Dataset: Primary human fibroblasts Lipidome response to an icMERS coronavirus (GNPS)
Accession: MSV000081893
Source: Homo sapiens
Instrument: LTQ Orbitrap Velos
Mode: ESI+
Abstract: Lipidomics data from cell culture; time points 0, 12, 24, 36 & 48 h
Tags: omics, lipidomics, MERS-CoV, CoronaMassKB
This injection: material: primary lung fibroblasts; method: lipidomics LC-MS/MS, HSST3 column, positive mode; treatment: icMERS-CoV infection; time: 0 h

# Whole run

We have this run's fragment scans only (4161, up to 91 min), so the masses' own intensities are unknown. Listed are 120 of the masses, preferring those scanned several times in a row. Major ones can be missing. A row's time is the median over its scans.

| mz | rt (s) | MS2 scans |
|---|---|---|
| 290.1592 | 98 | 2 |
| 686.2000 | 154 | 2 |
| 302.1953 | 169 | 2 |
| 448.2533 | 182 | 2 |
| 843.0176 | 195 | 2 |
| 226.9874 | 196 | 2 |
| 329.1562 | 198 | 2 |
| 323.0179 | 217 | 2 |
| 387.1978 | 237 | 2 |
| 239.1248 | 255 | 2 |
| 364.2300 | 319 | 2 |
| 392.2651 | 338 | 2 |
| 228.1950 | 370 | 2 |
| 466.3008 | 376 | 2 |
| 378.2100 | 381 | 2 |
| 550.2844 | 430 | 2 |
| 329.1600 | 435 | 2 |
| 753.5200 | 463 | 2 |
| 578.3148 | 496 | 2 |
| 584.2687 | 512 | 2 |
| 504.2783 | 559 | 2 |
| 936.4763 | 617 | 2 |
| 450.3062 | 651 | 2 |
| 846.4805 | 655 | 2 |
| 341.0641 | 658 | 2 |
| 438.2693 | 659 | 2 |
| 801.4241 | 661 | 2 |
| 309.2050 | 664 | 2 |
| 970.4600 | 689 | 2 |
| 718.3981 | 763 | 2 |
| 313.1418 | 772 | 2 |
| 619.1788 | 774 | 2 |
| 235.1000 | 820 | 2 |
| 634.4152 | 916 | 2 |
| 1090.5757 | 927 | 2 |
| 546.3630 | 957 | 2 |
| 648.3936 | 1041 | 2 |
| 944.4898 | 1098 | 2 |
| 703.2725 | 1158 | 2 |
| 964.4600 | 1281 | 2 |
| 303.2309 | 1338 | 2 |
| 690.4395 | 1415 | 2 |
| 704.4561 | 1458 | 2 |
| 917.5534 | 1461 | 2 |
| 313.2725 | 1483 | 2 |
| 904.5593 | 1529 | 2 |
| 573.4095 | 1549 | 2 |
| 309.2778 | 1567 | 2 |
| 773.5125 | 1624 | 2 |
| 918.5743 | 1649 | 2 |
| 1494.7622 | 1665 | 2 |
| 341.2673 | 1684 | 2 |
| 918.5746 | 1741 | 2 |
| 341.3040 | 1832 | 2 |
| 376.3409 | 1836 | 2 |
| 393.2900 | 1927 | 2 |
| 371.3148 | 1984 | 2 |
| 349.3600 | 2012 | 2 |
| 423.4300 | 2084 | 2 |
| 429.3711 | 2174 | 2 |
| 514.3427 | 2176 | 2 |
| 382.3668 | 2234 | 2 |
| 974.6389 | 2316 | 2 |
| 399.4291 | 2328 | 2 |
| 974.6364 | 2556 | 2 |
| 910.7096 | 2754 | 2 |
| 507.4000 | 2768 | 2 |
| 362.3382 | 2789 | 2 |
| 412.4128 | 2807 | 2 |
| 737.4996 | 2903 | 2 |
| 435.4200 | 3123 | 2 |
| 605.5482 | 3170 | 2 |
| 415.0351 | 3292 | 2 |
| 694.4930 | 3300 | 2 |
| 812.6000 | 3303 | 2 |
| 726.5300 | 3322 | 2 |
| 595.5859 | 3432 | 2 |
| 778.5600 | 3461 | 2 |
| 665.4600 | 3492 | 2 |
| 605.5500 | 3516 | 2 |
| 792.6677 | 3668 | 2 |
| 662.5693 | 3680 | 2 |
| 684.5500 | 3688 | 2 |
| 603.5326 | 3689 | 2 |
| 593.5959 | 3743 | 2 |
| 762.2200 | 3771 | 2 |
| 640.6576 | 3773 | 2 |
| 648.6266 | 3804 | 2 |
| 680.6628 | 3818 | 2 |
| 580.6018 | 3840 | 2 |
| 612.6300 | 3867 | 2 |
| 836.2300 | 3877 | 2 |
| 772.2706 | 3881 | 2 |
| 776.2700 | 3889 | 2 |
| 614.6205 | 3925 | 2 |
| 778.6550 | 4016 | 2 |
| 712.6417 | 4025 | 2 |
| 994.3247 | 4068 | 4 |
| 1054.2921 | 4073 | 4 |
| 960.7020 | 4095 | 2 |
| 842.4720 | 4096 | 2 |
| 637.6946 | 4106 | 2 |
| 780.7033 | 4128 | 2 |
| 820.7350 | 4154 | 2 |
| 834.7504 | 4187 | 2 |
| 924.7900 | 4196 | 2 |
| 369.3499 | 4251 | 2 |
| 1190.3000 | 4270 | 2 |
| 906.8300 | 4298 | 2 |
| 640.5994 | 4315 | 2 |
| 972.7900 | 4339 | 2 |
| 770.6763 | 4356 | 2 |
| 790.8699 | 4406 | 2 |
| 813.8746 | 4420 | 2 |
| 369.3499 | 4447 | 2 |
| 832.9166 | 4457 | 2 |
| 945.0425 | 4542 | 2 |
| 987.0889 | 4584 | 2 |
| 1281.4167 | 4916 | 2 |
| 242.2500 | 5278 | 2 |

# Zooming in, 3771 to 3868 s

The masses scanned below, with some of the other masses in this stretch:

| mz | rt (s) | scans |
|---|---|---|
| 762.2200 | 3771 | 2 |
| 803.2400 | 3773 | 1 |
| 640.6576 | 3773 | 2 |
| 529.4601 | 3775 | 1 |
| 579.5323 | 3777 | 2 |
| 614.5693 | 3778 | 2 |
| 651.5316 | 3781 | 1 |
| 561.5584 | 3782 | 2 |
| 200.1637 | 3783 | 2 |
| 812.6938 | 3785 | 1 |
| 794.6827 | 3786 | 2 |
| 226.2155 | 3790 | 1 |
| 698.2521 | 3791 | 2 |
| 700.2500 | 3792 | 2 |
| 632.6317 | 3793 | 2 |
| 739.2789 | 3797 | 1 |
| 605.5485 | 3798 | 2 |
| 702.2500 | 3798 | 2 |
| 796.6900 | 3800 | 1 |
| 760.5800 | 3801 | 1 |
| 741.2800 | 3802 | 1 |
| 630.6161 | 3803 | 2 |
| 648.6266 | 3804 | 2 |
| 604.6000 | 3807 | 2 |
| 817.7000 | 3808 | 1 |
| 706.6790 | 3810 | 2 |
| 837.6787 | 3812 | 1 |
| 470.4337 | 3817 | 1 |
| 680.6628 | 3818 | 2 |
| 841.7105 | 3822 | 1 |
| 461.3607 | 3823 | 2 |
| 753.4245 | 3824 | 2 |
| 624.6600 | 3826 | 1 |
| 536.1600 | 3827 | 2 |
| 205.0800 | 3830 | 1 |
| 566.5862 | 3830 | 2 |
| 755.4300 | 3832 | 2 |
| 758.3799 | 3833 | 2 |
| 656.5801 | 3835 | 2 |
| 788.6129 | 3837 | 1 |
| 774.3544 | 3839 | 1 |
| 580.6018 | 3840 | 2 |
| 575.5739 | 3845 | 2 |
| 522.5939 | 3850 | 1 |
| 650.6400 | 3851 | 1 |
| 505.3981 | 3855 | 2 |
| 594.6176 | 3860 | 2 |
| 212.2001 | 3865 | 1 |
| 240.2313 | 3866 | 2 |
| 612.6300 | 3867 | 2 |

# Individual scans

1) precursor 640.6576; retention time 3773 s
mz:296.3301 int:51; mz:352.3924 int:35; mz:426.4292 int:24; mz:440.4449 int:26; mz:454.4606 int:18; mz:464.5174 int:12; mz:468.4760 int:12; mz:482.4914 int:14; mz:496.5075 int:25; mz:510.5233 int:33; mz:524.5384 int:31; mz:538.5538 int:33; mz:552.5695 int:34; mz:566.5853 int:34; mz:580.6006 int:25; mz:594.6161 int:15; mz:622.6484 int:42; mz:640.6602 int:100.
Precursor loses H2O to 622.6484, C2H6O to 594.6161. Ranked ion formulas (unconfirmed): C41H86NO3+ 0.90. If right, neutral C41H85NO3, [M+H]+. If C41H86NO3+: assigned ions: 622.6484 C41H84NO2+, 594.6161 C39H80NO2+, 580.6006 C38H78NO2+, 566.5853 C37H76NO2+, 552.5695 C36H74NO2+, 538.5538 C35H72NO2+, 524.5384 C34H70NO2+, 510.5233 C33H68NO2+, 496.5075 C32H66NO2+, 482.4914 C31H64NO2+, 468.4760 C30H62NO2+, 464.5174 C32H66N+, 454.4606 C29H60NO2+, 440.4449 C28H58NO2+, 426.4292 C27H56NO2+, 352.3924 C24H50N+, 296.3301 C20H42N+.

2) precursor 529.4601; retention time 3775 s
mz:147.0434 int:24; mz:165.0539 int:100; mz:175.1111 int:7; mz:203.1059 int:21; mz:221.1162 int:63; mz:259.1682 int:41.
Ion formula C35H61O3+; adduct and structure open. (p = 0.99).
Peak formulas, by exact mass: m/z 259.1682 C17H23O2+; m/z 221.1162 C13H17O3+; m/z 203.1059 C13H15O2+; m/z 175.1111 C12H15O+; m/z 165.0539 C9H9O3+; m/z 147.0434 C9H7O2+

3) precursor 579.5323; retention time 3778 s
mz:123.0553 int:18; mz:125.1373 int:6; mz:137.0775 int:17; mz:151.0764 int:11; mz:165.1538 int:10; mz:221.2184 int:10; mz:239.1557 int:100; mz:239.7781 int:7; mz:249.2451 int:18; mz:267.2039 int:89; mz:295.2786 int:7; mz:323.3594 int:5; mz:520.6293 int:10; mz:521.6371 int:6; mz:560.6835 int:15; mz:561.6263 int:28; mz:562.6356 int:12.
Ion formula C37H71O4+; adduct and structure open. This scan alone may not settle the call.

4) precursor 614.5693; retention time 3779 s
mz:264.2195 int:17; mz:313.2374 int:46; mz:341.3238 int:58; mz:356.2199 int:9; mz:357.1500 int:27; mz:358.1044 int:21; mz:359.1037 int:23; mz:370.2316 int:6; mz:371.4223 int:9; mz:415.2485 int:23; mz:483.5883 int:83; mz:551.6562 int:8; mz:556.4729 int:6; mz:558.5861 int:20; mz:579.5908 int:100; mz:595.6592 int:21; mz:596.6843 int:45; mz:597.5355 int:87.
Best ion formula, uncertain: C37H76NO5+.

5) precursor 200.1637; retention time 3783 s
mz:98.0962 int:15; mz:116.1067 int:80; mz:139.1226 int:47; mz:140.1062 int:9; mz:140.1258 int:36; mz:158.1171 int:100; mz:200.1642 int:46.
C11H22NO2+; most likely C11H21NO2 as [M+H]+. No structure assigned. (p = 0.74).
Peak formulas, by exact mass: m/z 200.1642 C11H22NO2+ (precursor); m/z 158.1171 C8H16NO2+ (loss of C3H6); m/z 140.1062 C8H14NO+ (loss of C3H8O); m/z 116.1067 C6H14NO+ (loss of C5H8O); m/z 98.0962 C6H12N+

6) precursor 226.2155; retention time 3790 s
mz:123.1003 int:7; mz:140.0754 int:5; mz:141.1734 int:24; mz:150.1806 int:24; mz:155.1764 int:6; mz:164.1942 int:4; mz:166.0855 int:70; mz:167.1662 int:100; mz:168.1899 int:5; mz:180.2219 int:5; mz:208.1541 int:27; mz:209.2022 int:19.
Best ion formula, uncertain: C14H28NO+. Much of the strong signal is not assigned to this ion.

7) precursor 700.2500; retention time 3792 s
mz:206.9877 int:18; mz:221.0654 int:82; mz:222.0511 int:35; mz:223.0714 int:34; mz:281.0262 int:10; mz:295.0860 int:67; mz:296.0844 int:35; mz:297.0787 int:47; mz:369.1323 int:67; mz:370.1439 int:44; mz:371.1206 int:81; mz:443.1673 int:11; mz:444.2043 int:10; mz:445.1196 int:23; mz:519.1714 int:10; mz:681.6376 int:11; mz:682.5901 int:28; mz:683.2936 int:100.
Reads as siloxane background ion. This scan alone may not settle the call. (p = 0.93)

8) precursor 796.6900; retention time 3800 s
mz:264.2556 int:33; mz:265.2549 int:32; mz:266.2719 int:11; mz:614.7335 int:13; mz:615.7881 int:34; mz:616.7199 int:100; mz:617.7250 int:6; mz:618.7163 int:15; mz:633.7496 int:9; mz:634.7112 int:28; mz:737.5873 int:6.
Best ion formula, uncertain: C48H92NO7+. What was isolated is the M+2 isotope of that ion.

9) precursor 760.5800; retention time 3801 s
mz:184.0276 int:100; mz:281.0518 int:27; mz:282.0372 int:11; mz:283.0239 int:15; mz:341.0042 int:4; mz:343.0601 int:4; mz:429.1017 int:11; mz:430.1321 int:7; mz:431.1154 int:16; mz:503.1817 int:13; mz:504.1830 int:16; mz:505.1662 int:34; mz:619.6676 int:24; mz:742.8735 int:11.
Tentatively the lipid PC 34:1 (C42H82NO8P, [M+H]+).

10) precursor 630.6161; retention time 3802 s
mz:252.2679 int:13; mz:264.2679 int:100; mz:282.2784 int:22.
Ion formula C42H80NO2+; adduct and structure open. (p = 1.00). Likely class: Sphingolipids.
Peak formulas, by exact mass: m/z 282.2784 C18H36NO+; m/z 264.2679 C18H34N+; m/z 252.2679 C17H34N+

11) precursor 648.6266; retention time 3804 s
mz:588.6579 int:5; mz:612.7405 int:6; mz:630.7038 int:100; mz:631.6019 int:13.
Best ion formula, uncertain: C42H82NO3+. Much of the strong signal is not assigned to this ion.

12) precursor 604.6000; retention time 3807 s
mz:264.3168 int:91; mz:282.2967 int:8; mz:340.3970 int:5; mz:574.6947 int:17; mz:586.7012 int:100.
Ion formula C40H78NO2+; adduct and structure open. This scan alone may not settle the call. Much of the strong signal is not assigned to this ion.

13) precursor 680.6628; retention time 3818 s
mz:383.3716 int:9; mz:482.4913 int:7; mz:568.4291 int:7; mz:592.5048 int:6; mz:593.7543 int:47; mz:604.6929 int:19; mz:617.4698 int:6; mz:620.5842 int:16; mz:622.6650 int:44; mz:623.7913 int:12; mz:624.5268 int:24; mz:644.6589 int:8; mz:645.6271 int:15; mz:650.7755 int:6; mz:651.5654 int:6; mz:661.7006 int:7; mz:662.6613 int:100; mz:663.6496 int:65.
Reads as inorganic or metal-containing ion. (p = 0.65)

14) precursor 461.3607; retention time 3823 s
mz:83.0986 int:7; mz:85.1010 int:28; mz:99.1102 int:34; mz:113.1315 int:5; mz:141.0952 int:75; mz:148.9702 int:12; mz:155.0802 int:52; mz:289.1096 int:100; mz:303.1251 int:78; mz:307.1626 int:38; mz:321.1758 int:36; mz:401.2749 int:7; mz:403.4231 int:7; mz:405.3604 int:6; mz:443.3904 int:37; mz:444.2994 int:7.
Ion formula C29H49O4+; adduct and structure open. This scan alone may not settle the call. Much of the strong signal is not assigned to this ion.

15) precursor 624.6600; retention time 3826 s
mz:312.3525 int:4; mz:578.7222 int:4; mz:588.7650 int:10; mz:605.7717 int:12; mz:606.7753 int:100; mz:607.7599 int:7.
Reads as inorganic or metal-containing ion. (p = 0.80)

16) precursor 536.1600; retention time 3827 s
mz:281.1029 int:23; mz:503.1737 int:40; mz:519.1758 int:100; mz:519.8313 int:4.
Reads as siloxane background ion. This scan alone may not settle the call. (p = 0.93)

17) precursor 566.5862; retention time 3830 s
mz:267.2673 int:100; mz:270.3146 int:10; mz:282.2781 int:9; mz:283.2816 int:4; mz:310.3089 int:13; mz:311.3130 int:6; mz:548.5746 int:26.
C37H76NO2+; most likely C37H75NO2 as [M+H]+. No structure assigned. (p = 0.84).
Peak formulas, by exact mass: m/z 548.5746 C37H74NO+ (loss of H2O); m/z 310.3089 C20H40NO+; m/z 282.2781 C18H36NO+; m/z 270.3146 C18H40N+; m/z 267.2673 C18H35O+

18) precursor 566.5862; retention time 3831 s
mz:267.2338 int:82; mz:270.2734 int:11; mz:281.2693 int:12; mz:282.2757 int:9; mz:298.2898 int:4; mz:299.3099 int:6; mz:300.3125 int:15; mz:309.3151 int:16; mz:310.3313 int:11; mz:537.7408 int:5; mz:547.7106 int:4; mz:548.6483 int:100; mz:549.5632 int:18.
Ion formula C37H76NO2+; adduct and structure open. This scan alone may not settle the call.

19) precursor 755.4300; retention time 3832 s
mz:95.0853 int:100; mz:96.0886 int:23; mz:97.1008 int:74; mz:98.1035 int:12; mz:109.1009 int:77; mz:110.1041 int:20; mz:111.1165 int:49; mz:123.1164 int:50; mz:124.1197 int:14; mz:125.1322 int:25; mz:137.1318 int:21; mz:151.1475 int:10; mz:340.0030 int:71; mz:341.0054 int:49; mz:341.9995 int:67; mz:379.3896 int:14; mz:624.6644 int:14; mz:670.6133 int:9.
Low-mass fragments fit 151.1475 C11H19+, 137.1318 C10H17+, 125.1322 C9H17+, 123.1164 C9H15+, 111.1165 C8H15+, 109.1009 C8H13+, 97.1008 C7H13+, 95.0853 C7H11+.

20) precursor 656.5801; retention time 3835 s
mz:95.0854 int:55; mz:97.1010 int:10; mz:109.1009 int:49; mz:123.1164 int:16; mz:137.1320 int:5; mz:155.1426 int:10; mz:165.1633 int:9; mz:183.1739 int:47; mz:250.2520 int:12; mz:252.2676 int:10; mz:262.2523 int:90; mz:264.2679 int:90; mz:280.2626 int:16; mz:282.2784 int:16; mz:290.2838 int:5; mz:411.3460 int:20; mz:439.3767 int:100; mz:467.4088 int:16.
Ion formula C39H78NO6+; adduct and structure open. (p = 1.00). Likely class: Glycerolipids.
Peak formulas, by exact mass: m/z 467.4088 C29H55O4+; m/z 439.3767 C27H51O4+; m/z 411.3460 C25H47O4+; m/z 290.2838 C20H36N+; m/z 282.2784 C18H36NO+; m/z 280.2626 C18H34NO+; m/z 264.2679 C18H34N+; m/z 262.2523 C18H32N+; m/z 252.2676 C17H34N+; m/z 250.2520 C17H32N+; m/z 183.1739 C12H23O+; m/z 165.1633 C12H21+; m/z 155.1426 C10H19O+; m/z 137.1320 C10H17+; m/z 123.1164 C9H15+; m/z 109.1009 C8H13+; m/z 97.1010 C7H13+; m/z 95.0854 C7H11+

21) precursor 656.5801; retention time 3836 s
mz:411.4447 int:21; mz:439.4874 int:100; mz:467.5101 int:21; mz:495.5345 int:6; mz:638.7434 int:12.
Best ion formula, uncertain: C39H78NO6+. (p = 0.78).
Peak formulas, by exact mass: m/z 439.4874 C30H63O+

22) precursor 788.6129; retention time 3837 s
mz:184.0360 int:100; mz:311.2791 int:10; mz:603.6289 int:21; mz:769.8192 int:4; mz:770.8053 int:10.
C44H87NO8P+; most likely C44H86NO8P as [M+H]+. No structure assigned. This scan alone may not settle the call. (p = 0.75).
Peak formulas, by exact mass: m/z 184.0360 C4H11NO5P+

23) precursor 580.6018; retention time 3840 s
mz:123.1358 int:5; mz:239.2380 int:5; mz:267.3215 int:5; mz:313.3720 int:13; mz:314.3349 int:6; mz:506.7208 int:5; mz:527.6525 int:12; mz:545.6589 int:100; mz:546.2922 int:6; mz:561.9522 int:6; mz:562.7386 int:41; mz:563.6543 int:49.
Best ion formula, uncertain: C38H78NO2+. This scan alone may not settle the call.

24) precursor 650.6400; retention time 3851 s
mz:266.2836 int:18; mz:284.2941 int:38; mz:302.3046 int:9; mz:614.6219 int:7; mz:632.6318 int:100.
C42H84NO3+; most likely C42H83NO3 as [M+H]+. No structure assigned. (p = 1.00). Likely class: Sphingolipids.
Peak formulas, by exact mass: m/z 632.6318 C42H82NO2+ (loss of H2O); m/z 614.6219 C42H80NO+ (loss of 2 H2O); m/z 302.3046 C18H40NO2+; m/z 284.2941 C18H38NO+; m/z 266.2836 C18H36N+

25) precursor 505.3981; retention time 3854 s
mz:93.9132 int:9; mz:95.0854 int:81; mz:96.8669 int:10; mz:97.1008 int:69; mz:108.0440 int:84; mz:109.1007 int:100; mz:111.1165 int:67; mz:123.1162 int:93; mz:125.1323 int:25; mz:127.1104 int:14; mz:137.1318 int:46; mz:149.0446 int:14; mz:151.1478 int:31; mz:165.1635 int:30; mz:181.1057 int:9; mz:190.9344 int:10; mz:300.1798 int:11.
Ranked ion formulas (unconfirmed): C30H53N2O4+ 0.77. If right, neutral C30H52N2O4, [M+H]+. If C30H53N2O4+: assigned product ions: 165.1635 C12H21+, 151.1478 C11H19+, 137.1318 C10H17+, 127.1104 C8H15O+, 125.1323 C9H17+, 123.1162 C9H15+, 111.1165 C8H15+, 109.1007 C8H13+, 108.0440 C6H6NO+, 97.1008 C7H13+, 95.0854 C7H11+.

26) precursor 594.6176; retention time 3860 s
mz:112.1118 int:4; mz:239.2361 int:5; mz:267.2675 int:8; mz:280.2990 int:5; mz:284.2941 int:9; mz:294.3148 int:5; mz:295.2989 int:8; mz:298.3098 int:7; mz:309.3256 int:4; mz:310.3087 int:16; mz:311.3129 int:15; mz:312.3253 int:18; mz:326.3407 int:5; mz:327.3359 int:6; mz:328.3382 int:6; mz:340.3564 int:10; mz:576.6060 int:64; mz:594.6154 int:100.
C39H80NO2+; most likely C39H79NO2 as [M+H]+. No structure assigned. (p = 0.87).
Peak formulas, by exact mass: m/z 594.6154 C39H80NO2+ (precursor); m/z 576.6060 C39H78NO+ (loss of H2O); m/z 340.3564 C22H46NO+; m/z 326.3407 C21H44NO+; m/z 312.3253 C20H42NO+; m/z 310.3087 C20H40NO+; m/z 298.3098 C19H40NO+; m/z 295.2989 C20H39O+; m/z 294.3148 C20H40N+; m/z 284.2941 C18H38NO+; m/z 280.2990 C19H38N+; m/z 267.2675 C18H35O+; m/z 239.2361 C16H31O+; m/z 112.1118 C7H14N+

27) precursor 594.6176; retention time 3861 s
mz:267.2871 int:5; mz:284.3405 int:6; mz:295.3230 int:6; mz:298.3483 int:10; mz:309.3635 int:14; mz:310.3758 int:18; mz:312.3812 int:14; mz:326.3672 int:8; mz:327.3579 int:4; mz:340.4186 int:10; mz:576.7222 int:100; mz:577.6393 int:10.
Ion formula C39H80NO2+; adduct and structure open. This scan alone may not settle the call. Much of the strong signal is not assigned to this ion.

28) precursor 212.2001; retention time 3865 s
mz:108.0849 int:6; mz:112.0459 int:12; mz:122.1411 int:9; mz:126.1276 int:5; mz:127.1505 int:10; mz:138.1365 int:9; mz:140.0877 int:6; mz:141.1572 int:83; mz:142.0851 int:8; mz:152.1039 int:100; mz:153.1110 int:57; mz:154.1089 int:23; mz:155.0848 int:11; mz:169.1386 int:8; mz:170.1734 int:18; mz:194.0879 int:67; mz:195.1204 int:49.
Best ion formula, uncertain: C13H26NO+. Much of the strong signal is not assigned to this ion.

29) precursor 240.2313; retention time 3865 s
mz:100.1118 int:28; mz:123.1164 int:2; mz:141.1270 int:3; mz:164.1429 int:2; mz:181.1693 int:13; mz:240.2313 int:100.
Best ion formula, uncertain: C15H30NO+. (p = 0.64).
Peak formulas, by exact mass: m/z 240.2313 C15H30NO+ (precursor); m/z 141.1270 C9H17O+ (loss of C6H13N); m/z 123.1164 C9H15+; m/z 100.1118 C6H14N+

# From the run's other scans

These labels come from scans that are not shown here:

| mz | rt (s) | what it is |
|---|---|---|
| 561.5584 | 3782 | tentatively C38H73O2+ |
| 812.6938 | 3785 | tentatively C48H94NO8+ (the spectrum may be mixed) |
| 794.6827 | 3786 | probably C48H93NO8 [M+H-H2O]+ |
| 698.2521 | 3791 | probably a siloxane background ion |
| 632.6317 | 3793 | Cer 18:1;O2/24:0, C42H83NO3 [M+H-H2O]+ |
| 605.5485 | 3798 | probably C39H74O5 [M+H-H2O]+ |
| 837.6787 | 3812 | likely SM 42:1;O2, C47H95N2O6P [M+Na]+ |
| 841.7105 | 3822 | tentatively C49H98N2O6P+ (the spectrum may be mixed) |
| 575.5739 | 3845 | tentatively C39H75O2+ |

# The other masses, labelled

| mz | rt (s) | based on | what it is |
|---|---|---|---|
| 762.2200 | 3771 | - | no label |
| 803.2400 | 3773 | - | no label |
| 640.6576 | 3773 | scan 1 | no label |
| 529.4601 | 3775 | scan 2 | C35H61O3+ |
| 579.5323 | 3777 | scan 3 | probably C37H71O4+ |
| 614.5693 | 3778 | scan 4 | tentatively C37H76NO5+ |
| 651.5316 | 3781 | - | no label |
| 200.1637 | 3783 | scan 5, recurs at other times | probably C11H21NO2 [M+H]+ (perhaps background, or a peak's tail) |
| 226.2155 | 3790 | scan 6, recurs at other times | tentatively C14H28NO+ (the spectrum may be mixed) (perhaps background, or a peak's tail) |
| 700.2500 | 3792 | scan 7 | probably a siloxane background ion |
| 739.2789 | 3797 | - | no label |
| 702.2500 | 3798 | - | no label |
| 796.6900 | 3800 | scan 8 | perhaps an isotope peak of C48H92NO7+ |
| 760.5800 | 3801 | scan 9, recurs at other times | tentatively PC 34:1, C42H82NO8P [M+H]+ (perhaps background, or a peak's tail) |
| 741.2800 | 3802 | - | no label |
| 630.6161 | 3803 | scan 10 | C42H80NO2+ |
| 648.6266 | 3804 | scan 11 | tentatively C42H82NO3+ (the spectrum may be mixed) |
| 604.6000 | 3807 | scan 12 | probably C40H78NO2+ (the spectrum may be mixed) |
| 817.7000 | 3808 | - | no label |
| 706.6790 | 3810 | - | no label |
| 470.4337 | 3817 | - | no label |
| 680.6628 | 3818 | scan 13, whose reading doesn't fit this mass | no label |
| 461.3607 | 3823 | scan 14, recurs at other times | probably C29H49O4+ (the spectrum may be mixed) (perhaps background, or a peak's tail) |
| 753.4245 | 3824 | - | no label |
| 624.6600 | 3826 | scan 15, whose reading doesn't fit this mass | no label |
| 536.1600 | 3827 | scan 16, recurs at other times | probably a siloxane background ion (perhaps background, or a peak's tail) |
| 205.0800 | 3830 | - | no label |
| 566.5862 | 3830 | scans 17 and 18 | probably C37H75NO2 [M+H]+ |
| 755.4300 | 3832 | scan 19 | no label |
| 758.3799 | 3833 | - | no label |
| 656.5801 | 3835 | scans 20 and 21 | C39H78NO6+ |
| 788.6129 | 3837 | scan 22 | probably C44H86NO8P [M+H]+ |
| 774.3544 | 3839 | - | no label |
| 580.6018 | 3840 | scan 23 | tentatively C38H78NO2+ |
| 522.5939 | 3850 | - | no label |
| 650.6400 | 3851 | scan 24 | probably C42H83NO3 [M+H]+ |
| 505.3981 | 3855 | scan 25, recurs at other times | no label (perhaps background, or a peak's tail) |
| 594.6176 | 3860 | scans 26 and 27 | probably C39H79NO2 [M+H]+ |
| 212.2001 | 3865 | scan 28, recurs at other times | tentatively C13H26NO+ (the spectrum may be mixed) (perhaps background, or a peak's tail) |
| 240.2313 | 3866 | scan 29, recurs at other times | tentatively C15H30NO+ (perhaps background, or a peak's tail) |
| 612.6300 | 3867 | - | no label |